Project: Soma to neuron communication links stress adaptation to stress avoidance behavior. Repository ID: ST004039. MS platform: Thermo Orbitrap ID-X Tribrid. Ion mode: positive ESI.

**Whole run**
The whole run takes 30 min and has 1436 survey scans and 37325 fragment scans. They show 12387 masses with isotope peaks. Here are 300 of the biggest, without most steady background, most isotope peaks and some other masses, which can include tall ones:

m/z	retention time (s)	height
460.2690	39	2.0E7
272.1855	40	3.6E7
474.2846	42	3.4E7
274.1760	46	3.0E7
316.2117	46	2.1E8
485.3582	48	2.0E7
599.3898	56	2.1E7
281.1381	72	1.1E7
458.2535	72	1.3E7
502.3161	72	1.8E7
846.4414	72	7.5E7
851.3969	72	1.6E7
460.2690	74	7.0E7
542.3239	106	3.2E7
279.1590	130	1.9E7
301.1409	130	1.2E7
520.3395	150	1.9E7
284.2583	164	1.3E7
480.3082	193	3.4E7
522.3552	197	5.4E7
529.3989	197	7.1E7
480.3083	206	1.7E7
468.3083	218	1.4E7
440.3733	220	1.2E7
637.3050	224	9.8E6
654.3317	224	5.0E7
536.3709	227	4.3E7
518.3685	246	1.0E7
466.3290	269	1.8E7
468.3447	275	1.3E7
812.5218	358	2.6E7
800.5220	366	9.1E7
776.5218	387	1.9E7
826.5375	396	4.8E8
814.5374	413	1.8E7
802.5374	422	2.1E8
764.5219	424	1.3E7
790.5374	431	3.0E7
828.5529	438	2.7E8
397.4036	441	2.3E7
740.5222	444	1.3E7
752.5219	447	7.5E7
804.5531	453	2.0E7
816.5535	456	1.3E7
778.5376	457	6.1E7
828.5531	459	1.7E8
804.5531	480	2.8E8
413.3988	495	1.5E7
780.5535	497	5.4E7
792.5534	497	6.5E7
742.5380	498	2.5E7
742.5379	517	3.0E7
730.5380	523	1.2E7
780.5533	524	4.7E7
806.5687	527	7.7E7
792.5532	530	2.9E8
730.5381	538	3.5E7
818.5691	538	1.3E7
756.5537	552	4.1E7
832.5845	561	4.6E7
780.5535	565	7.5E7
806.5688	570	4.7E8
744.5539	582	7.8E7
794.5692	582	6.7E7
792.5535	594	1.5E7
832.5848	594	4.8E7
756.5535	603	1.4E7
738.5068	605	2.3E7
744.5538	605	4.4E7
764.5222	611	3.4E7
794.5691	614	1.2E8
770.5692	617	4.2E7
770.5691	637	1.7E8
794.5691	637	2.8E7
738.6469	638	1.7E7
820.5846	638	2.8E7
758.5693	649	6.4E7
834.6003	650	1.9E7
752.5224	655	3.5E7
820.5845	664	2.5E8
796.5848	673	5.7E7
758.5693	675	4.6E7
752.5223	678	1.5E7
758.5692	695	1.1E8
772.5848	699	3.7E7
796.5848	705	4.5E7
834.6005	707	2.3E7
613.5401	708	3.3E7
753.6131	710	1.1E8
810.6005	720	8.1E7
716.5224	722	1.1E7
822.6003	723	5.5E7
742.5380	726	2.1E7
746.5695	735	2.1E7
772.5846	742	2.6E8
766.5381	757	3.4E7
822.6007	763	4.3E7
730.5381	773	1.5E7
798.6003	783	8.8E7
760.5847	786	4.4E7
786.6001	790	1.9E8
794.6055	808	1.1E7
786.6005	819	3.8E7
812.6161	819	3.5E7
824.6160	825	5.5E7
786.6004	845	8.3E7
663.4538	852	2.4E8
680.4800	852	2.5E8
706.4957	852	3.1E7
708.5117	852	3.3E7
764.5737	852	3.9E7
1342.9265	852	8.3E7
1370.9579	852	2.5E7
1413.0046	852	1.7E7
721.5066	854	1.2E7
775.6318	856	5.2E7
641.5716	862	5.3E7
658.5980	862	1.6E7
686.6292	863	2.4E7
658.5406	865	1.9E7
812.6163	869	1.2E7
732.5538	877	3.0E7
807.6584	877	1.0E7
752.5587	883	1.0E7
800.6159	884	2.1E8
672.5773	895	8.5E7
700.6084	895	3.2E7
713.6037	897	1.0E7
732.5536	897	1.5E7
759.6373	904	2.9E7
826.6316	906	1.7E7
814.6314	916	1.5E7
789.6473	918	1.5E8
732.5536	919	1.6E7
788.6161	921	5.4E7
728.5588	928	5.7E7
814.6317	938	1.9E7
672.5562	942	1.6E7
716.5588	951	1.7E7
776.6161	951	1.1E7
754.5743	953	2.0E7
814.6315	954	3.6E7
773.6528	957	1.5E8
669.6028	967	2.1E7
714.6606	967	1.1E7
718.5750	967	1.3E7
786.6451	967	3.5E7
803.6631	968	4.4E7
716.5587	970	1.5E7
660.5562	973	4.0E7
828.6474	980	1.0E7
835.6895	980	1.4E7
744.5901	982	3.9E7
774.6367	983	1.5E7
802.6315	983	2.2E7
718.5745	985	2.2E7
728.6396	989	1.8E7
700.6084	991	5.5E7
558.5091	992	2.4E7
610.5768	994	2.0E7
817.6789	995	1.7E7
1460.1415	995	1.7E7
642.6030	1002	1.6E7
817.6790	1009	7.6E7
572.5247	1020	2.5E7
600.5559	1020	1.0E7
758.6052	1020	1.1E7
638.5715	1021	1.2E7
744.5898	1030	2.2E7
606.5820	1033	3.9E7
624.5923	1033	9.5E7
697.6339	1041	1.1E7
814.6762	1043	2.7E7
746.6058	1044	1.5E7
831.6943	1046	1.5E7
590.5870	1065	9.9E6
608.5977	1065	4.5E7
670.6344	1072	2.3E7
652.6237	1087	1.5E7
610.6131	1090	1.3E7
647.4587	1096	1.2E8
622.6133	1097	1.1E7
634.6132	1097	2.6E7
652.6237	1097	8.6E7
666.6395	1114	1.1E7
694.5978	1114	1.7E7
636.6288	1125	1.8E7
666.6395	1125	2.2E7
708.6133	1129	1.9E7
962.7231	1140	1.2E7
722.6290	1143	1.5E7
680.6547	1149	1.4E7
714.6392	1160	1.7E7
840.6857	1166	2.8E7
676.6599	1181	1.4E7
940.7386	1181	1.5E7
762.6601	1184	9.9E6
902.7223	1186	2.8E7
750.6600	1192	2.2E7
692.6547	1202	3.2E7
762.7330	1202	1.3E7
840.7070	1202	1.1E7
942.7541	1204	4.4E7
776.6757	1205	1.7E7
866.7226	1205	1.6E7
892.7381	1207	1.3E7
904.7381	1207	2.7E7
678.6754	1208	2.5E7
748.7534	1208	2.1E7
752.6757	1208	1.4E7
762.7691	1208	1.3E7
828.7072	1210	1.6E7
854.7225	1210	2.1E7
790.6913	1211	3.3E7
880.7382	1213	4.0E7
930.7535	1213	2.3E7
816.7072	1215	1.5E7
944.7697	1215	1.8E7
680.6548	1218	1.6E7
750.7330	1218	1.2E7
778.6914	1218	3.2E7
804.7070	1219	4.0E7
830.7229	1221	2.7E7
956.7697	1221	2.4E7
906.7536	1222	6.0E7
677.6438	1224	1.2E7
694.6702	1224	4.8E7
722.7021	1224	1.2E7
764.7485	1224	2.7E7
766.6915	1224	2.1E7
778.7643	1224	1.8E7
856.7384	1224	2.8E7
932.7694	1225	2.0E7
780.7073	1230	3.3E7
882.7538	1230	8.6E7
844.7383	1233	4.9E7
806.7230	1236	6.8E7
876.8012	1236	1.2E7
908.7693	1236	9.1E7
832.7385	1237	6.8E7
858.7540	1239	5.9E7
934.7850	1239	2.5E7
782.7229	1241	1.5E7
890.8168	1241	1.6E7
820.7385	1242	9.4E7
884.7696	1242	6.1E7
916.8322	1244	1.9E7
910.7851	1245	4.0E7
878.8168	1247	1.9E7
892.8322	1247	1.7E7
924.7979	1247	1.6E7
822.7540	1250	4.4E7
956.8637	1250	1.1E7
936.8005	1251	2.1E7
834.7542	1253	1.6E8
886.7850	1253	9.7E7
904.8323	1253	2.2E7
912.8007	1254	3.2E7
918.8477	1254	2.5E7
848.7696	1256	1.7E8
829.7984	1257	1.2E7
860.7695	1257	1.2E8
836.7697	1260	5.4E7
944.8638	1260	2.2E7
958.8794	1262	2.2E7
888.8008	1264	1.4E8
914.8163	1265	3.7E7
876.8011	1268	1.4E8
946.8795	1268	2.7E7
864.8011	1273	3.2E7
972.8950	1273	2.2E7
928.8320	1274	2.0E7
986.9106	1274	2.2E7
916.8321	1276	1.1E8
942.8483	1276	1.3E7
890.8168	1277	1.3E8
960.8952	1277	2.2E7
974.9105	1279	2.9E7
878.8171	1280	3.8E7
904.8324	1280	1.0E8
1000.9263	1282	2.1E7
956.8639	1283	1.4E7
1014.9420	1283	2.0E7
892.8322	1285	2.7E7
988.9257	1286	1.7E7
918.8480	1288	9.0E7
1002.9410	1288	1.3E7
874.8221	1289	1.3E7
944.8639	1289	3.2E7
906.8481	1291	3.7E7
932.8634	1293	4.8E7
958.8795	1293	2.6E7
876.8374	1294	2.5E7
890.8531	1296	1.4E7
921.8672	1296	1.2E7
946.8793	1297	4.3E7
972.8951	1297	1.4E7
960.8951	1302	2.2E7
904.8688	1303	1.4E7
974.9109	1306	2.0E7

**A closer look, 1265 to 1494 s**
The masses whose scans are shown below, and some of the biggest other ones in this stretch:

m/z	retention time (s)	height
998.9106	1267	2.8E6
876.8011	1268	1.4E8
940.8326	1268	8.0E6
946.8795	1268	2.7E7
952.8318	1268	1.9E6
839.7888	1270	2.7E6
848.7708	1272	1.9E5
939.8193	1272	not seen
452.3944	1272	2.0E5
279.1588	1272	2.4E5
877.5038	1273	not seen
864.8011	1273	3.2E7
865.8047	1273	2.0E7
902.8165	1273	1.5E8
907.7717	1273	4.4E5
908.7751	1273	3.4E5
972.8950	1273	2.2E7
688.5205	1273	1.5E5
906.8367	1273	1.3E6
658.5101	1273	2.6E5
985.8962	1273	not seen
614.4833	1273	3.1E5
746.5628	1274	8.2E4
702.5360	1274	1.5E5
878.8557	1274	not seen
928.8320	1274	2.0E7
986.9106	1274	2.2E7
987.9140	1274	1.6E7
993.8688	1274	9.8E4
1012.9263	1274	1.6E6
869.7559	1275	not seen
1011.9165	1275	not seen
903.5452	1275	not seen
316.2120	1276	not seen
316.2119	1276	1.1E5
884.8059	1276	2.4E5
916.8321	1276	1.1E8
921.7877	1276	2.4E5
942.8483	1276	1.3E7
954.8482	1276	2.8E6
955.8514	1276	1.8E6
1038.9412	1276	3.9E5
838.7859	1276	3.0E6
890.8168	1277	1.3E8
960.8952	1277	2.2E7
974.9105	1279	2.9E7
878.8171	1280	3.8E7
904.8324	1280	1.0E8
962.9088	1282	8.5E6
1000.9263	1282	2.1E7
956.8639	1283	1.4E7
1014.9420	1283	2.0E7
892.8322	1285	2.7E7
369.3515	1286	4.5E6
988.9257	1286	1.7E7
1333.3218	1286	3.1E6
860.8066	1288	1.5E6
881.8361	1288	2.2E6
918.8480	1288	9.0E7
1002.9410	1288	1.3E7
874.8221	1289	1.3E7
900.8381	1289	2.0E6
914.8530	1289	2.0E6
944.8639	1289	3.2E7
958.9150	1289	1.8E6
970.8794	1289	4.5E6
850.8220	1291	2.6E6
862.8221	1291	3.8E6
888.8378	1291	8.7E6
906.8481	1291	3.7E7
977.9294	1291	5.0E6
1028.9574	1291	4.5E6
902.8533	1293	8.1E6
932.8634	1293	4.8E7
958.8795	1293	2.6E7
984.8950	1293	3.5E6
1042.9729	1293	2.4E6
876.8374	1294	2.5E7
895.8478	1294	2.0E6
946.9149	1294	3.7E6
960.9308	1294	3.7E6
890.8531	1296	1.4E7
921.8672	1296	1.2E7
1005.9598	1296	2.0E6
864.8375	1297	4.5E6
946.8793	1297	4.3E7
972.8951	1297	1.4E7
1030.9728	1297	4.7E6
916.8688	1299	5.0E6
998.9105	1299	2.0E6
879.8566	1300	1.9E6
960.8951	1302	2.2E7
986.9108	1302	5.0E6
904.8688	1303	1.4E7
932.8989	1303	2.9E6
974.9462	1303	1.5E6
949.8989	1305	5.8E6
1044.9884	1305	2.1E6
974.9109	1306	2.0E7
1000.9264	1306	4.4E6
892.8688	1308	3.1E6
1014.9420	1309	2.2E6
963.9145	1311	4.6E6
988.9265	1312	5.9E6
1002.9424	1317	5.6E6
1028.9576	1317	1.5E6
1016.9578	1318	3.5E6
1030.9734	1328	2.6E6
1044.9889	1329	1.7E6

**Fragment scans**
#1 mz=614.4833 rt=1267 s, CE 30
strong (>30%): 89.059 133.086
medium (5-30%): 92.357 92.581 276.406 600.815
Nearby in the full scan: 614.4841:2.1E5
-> C31H68NO10+; most likely C31H64O10 as [M+NH4]+. No structure assigned. Class: Organooxygen compounds.
Chance of each structure for C31H64O10 [M+NH4]+: CCCCCCCCCCCCCOCCOCCOCCOCCOCCOCCOCCOCCOCCO 18%; CCCCCCCOCCOCCOCCOCCOCCOCCOCCOCCOCCOCCCCCC 4%; something else 78%
Peak formulas, by exact mass: 133.086 C6H13O3+; 89.059 C4H9O2+

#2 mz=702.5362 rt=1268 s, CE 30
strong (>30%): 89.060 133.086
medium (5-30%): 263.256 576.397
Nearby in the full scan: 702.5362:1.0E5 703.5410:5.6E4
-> C35H76NO12+; most likely C35H72O12 as [M+NH4]+. No structure assigned.
Peak formulas, by exact mass: 133.086 C6H13O3+; 89.060 C4H9O2+

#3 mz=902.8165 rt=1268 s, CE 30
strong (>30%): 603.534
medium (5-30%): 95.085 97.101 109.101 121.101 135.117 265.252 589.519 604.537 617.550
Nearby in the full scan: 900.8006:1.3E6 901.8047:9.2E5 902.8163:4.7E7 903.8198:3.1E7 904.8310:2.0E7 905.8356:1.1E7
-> Level 3: TG 54:3 | C57H104O6 | [M+NH4]+.
Peak formulas, by exact mass: 617.550 C40H73O4+; 603.534 C39H71O4+; 589.519 C38H69O4+; 265.252 C18H33O+; 135.117 C10H15+; 121.101 C9H13+; 109.101 C8H13+; 97.101 C7H13+; 95.085 C7H11+

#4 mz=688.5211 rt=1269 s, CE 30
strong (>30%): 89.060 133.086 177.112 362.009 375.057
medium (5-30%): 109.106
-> [M+NH4]+ of C34H70O12; a weak lead is CCCCCCCCCCCCOCCOCCOCCOCCOCCOCCOCCOCCOCCOCCOCCO or something close to it.
Peak formulas, by exact mass: 177.112 C8H17O4+; 133.086 C6H13O3+; 89.060 C4H9O2+

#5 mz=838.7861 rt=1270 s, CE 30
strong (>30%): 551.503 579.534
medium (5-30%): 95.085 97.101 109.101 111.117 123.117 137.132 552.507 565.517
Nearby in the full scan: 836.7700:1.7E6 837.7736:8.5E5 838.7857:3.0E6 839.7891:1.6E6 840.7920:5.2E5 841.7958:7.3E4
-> triacylglycerol; TG 49:0; C52H100O6; [M+NH4]+.
Peak formulas, by exact mass: 579.534 C37H71O4+; 565.517 C36H69O4+; 551.503 C35H67O4+; 137.132 C10H17+; 123.117 C9H15+; 111.117 C8H15+; 109.101 C8H13+; 97.101 C7H13+; 95.085 C7H11+

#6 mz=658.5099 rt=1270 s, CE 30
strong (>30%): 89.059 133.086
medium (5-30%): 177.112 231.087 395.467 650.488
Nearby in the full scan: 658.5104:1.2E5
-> C33H72NO11+; most likely C33H68O11 as [M+NH4]+. No structure assigned. Class: Organooxygen compounds.
Chance of each structure for C33H68O11 [M+NH4]+: C13-Alcohol-10-ethoxylate, CCCCCCCCCCCCCOCCOCCOCCOCCOCCOCCOCCOCCOCCOCCO 23%; CCCCCCCCCCCC(C)OCCOCCOCCOCCOCCOCCOCCOCCOCCOCCO 20%; CC(C)CCCCCCCCCCOCCOCCOCCOCCOCCOCCOCCOCCOCCOCCO 5%; something else 52%
Peak formulas, by exact mass: 177.112 C8H17O4+; 133.086 C6H13O3+; 89.059 C4H9O2+

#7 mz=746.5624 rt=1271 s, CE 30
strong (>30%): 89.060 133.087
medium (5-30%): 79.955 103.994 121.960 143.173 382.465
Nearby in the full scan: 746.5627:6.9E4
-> Best ion formula, uncertain: C37H80NO13+.

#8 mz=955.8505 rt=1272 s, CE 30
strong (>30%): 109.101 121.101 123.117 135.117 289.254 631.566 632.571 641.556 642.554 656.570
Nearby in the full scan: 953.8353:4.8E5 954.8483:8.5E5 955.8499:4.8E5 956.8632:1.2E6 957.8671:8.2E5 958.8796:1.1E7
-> Best ion formula, uncertain: C61H112NO6+. Class: Glycerolipids. The selected precursor is its M+1 isotope peak.

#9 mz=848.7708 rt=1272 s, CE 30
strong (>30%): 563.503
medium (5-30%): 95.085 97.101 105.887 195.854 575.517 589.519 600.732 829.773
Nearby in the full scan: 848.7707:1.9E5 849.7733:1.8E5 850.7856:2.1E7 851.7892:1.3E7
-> C53H102NO6+; most likely C53H98O6 as [M+NH4]+. No structure assigned. Class: Glycerolipids. This scan alone may not settle the call.
Peak formulas, by exact mass: 589.519 C38H69O4+; 563.503 C36H67O4+; 97.101 C7H13+; 95.085 C7H11+

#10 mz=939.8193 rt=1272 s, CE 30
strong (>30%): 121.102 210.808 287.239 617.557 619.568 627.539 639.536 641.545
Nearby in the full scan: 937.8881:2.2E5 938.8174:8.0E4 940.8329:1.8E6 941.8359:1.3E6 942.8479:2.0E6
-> Best ion formula, uncertain: C60H108NO6+. The selected precursor is its M+1 isotope peak.

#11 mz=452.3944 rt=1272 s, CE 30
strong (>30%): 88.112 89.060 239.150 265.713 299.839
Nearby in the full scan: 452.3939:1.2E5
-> Best ion formula, uncertain: C24H54NO6+.

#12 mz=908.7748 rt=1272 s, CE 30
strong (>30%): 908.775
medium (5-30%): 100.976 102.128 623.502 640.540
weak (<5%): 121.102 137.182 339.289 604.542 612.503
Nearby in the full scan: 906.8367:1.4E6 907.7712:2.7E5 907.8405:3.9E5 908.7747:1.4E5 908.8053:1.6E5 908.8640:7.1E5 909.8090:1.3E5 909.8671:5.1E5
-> The ion is C57H104NaO6+. The selected precursor is its M+1 isotope peak. The spectrum may be mixed.

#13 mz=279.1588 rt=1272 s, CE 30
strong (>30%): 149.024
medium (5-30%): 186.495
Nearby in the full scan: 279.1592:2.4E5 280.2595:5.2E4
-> [M+H]+ of C16H22O4; a weak lead is Dibutyl phthalate, CCCCOC(=O)c1ccccc1C(=O)OCCCC or something close to it. This scan alone may not settle the call.
Chance of each structure for C16H22O4 [M+H]+: Dibutyl phthalate, CCCCOC(=O)c1ccccc1C(=O)OCCCC 29%; Diisobutyl phthalate, CC(C)COC(=O)c1ccccc1C(=O)OCC(C)C 9%; Octyl hydrogen phthalate, CCCCCCCCOC(=O)c1ccccc1C(=O)O 6%; something else 56%
Peak formulas, by exact mass: 149.024 C8H5O3+

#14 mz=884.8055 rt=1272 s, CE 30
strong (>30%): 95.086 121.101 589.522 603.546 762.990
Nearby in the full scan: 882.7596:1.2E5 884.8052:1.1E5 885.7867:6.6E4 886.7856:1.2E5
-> Best ion formula, uncertain: C57H106NO5+. This scan alone may not settle the call.

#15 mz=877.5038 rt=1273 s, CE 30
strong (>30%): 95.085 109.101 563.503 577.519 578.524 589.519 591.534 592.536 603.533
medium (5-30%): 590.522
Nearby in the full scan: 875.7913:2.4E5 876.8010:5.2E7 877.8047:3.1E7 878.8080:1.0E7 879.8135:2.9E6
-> Low-mass fragments fit 109.101 C8H13+, 95.085 C7H11+. No confident formula. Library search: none.

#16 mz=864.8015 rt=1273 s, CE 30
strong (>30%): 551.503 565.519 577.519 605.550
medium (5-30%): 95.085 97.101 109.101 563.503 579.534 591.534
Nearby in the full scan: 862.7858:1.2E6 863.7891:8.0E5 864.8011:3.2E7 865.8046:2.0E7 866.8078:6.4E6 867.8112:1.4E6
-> triacylglycerol; TG 51:1; C54H102O6; [M+NH4]+.
Peak formulas, by exact mass: 605.550 C39H73O4+; 591.534 C38H71O4+; 579.534 C37H71O4+; 577.519 C37H69O4+; 565.519 C36H69O4+; 563.503 C36H67O4+; 551.503 C35H67O4+; 109.101 C8H13+; 97.101 C7H13+; 95.085 C7H11+

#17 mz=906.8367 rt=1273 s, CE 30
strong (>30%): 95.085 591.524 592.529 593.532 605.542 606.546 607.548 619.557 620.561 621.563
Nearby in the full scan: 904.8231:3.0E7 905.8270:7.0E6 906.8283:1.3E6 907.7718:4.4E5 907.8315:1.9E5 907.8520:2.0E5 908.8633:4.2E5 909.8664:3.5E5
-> Best ion formula, uncertain: C57H110NO6+. The selected precursor is its M+2 isotope peak.

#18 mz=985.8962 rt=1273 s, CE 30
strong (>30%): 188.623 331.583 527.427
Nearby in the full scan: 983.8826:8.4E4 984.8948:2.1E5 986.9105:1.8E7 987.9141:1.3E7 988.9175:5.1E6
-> Best ion formula, uncertain: C63H118NO6+. The selected precursor is its M+1 isotope peak.

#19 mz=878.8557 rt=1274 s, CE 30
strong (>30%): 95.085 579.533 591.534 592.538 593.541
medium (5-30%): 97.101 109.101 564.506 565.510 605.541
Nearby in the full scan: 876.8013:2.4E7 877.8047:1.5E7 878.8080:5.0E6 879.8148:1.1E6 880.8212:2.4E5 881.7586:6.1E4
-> Low-mass fragments fit 109.101 C8H13+, 97.101 C7H13+, 95.085 C7H11+. No confident formula. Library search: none.

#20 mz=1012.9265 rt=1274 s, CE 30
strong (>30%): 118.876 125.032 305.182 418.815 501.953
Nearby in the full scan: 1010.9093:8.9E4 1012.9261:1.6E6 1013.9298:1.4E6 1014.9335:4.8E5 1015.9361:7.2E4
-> Best ion formula, uncertain: C65H122NO6+. Much of the strong signal is not assigned to this ion.

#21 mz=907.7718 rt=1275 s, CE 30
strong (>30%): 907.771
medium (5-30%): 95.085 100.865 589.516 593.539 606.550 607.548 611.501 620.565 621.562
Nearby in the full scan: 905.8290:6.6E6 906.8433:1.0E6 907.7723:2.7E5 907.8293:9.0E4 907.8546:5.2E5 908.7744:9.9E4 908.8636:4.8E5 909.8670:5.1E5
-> Elutes with scan 3, and together they fit one molecule, C57H104O6, as [M+NH4]+ there and [M+Na]+ here. The ion is then C57H104NaO6+.

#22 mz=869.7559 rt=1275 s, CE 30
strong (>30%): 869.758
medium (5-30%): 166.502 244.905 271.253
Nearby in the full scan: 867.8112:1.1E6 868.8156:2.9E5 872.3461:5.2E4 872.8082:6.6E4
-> The ion is C54H102NaO6+. This ion alone may not settle the call.

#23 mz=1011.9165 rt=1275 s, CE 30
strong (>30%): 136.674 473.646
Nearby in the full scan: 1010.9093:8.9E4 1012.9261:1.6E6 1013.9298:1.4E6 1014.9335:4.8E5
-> Best ion formula, uncertain: C65H120NO6+. The selected precursor is its M+1 isotope peak.

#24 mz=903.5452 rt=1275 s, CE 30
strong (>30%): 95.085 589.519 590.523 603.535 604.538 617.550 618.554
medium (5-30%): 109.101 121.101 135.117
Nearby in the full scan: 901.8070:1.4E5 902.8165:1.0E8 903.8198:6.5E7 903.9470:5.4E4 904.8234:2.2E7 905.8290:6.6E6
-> Low-mass fragments fit 135.117 C10H15+, 121.101 C9H13+, 109.101 C8H13+, 95.085 C7H11+. No confident formula. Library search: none.

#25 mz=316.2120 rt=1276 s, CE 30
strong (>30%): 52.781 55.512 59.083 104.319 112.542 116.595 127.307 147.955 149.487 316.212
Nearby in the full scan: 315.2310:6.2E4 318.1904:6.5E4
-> Best ion formula, uncertain: C16H30NO5+. This scan alone may not settle the call. Much of the strong signal is not assigned to this ion.

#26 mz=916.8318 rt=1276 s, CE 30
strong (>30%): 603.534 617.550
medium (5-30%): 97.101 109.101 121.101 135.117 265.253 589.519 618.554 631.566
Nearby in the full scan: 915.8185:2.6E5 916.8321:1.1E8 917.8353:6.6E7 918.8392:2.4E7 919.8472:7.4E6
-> Level 3: TG 55:3 | C58H106O6 | [M+NH4]+. Only the total of carbons and double bonds is known.
Peak formulas, by exact mass: 631.566 C41H75O4+; 617.550 C40H73O4+; 603.534 C39H71O4+; 589.519 C38H69O4+; 265.253 C18H33O+; 135.117 C10H15+; 121.101 C9H13+; 109.101 C8H13+; 97.101 C7H13+

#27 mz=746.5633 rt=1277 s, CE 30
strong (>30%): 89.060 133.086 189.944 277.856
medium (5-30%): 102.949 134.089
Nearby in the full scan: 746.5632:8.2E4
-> Best ion formula, uncertain: C37H80NO13+. This scan alone may not settle the call.
Chance of each structure for C37H76O13 [M+NH4]+: CCCCCCCCCCCCCOCCOCCOCCOCCOCCOCCOCCOCCOCCOCCOCCOCCO 11%; something else 89%
Peak formulas, by exact mass: 133.086 C6H13O3+; 89.060 C4H9O2+

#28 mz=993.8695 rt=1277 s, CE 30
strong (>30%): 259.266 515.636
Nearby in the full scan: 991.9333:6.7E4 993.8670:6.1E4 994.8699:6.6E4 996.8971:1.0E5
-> Best ion formula, uncertain: C64H114NO6+. The selected precursor is its M+1 isotope peak.

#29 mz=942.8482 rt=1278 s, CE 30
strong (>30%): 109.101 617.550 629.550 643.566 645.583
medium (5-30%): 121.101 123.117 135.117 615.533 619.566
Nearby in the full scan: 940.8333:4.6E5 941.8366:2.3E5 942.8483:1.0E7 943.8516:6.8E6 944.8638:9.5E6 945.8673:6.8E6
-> triacylglycerol; TG 57:4; C60H108O6; [M+NH4]+.
Peak formulas, by exact mass: 643.566 C42H75O4+; 629.550 C41H73O4+; 619.566 C40H75O4+; 617.550 C40H73O4+; 615.533 C40H71O4+; 135.117 C10H15+; 123.117 C9H15+; 121.101 C9H13+; 109.101 C8H13+

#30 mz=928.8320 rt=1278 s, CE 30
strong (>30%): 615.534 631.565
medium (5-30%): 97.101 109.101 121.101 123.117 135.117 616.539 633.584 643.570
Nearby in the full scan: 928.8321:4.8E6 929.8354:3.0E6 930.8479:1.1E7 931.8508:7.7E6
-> Level 3: TG 56:4 | C59H106O6 | [M+NH4]+.
Peak formulas, by exact mass: 631.565 C41H75O4+; 615.534 C40H71O4+; 135.117 C10H15+; 123.117 C9H15+; 121.101 C9H13+; 109.101 C8H13+; 97.101 C7H13+

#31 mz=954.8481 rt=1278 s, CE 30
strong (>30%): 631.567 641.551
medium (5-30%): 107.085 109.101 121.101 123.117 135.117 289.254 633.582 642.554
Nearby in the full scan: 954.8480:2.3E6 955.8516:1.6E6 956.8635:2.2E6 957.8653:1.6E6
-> The ion is C61H112NO6+.
Peak formulas, by exact mass: 633.582 C41H77O4+; 631.567 C41H75O4+; 135.117 C10H15+; 123.117 C9H15+; 121.101 C9H13+; 109.101 C8H13+; 107.085 C8H11+

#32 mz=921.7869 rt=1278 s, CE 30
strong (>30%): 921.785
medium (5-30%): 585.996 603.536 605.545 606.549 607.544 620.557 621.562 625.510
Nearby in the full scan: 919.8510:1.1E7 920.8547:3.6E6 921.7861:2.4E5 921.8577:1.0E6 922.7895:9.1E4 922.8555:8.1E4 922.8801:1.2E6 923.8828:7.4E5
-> Appears at about the same time as scan 26, and together they fit one molecule, C58H106O6, as [M+NH4]+ there and [M+Na]+ here. So this ion is probably C58H106NaO6+.

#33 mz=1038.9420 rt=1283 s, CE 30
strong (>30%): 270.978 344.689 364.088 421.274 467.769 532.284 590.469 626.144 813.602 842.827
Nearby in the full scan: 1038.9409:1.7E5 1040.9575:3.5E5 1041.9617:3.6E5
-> Best ion formula, uncertain: C67H124NO6+. Much of the strong signal is not assigned to this ion.

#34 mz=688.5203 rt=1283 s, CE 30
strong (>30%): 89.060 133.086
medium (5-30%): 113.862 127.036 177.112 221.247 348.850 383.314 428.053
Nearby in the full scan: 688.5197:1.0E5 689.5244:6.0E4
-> C34H74NO12+; most likely C34H70O12 as [M+NH4]+. No structure assigned. This scan alone may not settle the call.
Chance of each structure for C34H70O12 [M+NH4]+: CCCCCCCCCCCCOCCOCCOCCOCCOCCOCCOCCOCCOCCOCCOCCO 28%; CCCCCCCOCCOCCOCCOCCOCCOCCOCCOCCOCCOCCOCCOCCCCC 7%; CCCCCCCCCOCCOCCOCCOCCOCCOCCOCCOCCOCCOCCOCCOCCC 3%; something else 62%
Peak formulas, by exact mass: 177.112 C8H17O4+; 133.086 C6H13O3+; 89.060 C4H9O2+

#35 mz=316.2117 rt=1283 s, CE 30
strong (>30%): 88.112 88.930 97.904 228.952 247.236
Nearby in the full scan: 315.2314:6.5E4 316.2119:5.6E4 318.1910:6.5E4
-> Best ion formula, uncertain: C16H30NO5+. Much of the strong signal is not assigned to this ion.

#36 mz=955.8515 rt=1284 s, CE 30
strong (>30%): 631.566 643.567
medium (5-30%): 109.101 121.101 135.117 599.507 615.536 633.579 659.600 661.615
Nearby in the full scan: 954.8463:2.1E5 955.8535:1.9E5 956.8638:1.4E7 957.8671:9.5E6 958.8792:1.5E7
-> Best ion formula, uncertain: C61H112NO6+.

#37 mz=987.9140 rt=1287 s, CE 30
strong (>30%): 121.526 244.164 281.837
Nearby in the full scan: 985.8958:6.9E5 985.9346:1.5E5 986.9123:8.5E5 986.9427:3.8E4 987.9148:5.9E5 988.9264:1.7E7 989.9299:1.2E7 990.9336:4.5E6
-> Best ion formula, uncertain: C63H120NO6+. The selected precursor is its M+1 isotope peak.

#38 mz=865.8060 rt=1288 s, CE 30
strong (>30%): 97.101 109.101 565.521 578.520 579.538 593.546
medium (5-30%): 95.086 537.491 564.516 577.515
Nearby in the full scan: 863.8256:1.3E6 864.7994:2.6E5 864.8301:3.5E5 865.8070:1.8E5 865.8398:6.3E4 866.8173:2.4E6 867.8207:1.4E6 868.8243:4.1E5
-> Best ion formula, uncertain: C54H106NO6+. The selected precursor is its M+1 isotope peak.

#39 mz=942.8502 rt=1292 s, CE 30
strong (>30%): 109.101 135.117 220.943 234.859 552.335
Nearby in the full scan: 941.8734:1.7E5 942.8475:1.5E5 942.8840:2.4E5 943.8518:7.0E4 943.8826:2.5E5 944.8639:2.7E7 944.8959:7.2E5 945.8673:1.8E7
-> Best ion formula, uncertain: C60H112NO6+. The spectrum may be mixed.
Peak formulas, by exact mass: 135.117 C10H15+; 109.101 C8H13+

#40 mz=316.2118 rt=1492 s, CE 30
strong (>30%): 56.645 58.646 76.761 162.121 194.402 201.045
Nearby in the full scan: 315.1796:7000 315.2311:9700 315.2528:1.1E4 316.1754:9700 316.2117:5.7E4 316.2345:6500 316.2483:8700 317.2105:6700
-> Best ion formula, uncertain: C16H30NO5+. This scan alone may not settle the call. Much of the strong signal is not assigned to this ion.

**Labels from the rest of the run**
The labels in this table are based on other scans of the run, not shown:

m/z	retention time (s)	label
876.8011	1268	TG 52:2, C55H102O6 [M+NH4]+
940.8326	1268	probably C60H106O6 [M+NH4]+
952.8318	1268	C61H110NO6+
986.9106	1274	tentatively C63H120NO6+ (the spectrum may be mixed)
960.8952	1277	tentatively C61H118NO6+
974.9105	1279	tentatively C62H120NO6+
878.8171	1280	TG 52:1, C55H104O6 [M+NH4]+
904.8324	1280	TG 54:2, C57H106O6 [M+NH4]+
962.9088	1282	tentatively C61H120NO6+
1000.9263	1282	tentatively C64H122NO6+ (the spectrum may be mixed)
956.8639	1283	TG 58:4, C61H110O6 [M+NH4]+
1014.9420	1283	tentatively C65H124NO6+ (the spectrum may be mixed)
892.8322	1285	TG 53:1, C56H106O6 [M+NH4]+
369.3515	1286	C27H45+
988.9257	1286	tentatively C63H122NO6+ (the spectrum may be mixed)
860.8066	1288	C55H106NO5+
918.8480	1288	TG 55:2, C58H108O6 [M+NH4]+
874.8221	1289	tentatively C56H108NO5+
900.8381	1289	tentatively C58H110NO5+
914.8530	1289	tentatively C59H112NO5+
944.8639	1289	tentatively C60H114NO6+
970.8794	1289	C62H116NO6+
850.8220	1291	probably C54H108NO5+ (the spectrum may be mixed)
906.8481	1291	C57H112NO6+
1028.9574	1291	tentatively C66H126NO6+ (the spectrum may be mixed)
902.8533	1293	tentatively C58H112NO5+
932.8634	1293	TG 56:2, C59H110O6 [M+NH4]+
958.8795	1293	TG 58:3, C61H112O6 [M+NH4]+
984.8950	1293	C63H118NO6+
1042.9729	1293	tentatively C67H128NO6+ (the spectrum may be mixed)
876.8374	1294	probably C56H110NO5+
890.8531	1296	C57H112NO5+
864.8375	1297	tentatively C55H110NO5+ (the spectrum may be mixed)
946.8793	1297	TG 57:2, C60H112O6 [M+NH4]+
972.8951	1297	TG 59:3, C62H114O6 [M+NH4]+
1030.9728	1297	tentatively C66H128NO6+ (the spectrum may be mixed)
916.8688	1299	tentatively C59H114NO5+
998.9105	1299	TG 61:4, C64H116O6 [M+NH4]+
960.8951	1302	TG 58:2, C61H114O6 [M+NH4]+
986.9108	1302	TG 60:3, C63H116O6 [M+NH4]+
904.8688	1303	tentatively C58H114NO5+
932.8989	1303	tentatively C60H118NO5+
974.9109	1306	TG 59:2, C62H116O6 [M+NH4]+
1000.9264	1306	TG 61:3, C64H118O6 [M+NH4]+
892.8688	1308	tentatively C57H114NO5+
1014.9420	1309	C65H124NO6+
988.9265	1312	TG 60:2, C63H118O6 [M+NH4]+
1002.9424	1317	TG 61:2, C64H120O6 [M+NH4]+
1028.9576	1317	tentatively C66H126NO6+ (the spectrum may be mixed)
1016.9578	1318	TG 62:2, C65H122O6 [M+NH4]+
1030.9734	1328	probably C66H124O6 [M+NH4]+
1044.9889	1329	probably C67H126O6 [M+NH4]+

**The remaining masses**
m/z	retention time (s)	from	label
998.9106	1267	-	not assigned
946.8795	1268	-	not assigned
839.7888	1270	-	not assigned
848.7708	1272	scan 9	probably C53H98O6 [M+NH4]+
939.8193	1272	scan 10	perhaps an isotope peak of C60H108NO6+ (not in the survey scan, so doubtful)
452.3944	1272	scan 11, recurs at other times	tentatively C24H54NO6+ (perhaps background, or a peak's tail)
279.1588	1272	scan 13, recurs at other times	tentatively Dibutyl phthalate or an isomer, C16H22O4 [M+H]+, usually a lab contaminant (perhaps background, or a peak's tail)
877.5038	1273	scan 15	not assigned
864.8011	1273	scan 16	TG 51:1, C54H102O6 [M+NH4]+
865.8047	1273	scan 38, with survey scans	probably an isotope peak of 864.8011
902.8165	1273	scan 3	TG 54:3, C57H104O6 [M+NH4]+
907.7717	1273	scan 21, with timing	probably [M+Na]+ of the molecule that gives 902.8165 (TG 54:3)
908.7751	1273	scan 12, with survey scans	probably an isotope peak of 907.7717
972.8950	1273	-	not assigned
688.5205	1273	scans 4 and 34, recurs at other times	tentatively CCCCCCCCCCCCOCCOCCOCCOCCOCCOCCOCCOCCOCCOCCOCCO or an isomer, C34H70O12 [M+NH4]+, usually a lab contaminant (perhaps background, or a peak's tail)
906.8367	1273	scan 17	perhaps an isotope peak of C57H110NO6+
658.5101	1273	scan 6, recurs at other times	probably C33H68O11 [M+NH4]+ (perhaps background, or a peak's tail)
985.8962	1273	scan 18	perhaps an isotope peak of C63H118NO6+ (not in the survey scan, so doubtful)
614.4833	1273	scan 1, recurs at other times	probably C31H64O10 [M+NH4]+ (perhaps background, or a peak's tail)
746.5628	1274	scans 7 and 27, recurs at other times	tentatively C37H80NO13+ (perhaps background, or a peak's tail)
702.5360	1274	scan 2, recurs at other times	probably C35H72O12 [M+NH4]+ (perhaps background, or a peak's tail)
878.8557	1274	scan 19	not assigned
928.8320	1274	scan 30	TG 56:4, C59H106O6 [M+NH4]+
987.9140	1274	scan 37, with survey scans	probably an isotope peak of 986.9106
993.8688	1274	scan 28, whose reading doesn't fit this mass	not assigned
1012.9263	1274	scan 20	tentatively C65H122NO6+ (the spectrum may be mixed)
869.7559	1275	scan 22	probably C54H102NaO6+ (not in the survey scan, so doubtful)
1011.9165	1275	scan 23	perhaps an isotope peak of C65H120NO6+ (not in the survey scan, so doubtful)
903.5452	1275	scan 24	not assigned
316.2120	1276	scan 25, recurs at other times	tentatively C16H30NO5+ (the spectrum may be mixed) (not in the survey scan, so doubtful) (perhaps background, or a peak's tail)
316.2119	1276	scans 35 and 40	tentatively C16H30NO5+ (the spectrum may be mixed)
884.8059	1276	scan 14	tentatively C57H106NO5+
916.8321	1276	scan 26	TG 55:3, C58H106O6 [M+NH4]+
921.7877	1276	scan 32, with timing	probably [M+Na]+ of the molecule that gives 916.8321 (TG 55:3)
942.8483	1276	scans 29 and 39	TG 57:4, C60H108O6 [M+NH4]+
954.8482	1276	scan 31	C61H112NO6+
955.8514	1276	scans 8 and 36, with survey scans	probably an isotope peak of 954.8482
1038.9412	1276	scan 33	tentatively C67H124NO6+ (the spectrum may be mixed)
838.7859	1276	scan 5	TG 49:0, C52H100O6 [M+NH4]+
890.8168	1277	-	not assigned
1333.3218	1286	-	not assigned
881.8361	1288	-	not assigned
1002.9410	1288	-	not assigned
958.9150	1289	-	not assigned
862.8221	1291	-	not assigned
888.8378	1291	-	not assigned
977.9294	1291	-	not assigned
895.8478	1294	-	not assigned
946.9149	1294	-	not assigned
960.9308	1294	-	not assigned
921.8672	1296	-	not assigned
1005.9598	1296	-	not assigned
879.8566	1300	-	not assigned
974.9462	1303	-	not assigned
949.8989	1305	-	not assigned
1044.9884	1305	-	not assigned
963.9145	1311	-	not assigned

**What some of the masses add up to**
- At 1273 s, 2 masses probably come from one molecule, TG 54:3 (C57H104O6): 902.8165 [M+NH4]+ and 907.7717 [M+Na]+.
- At 1276 s, 2 masses probably come from one molecule, TG 55:3 (C58H106O6): 916.8321 [M+NH4]+ and 921.7877 [M+Na]+.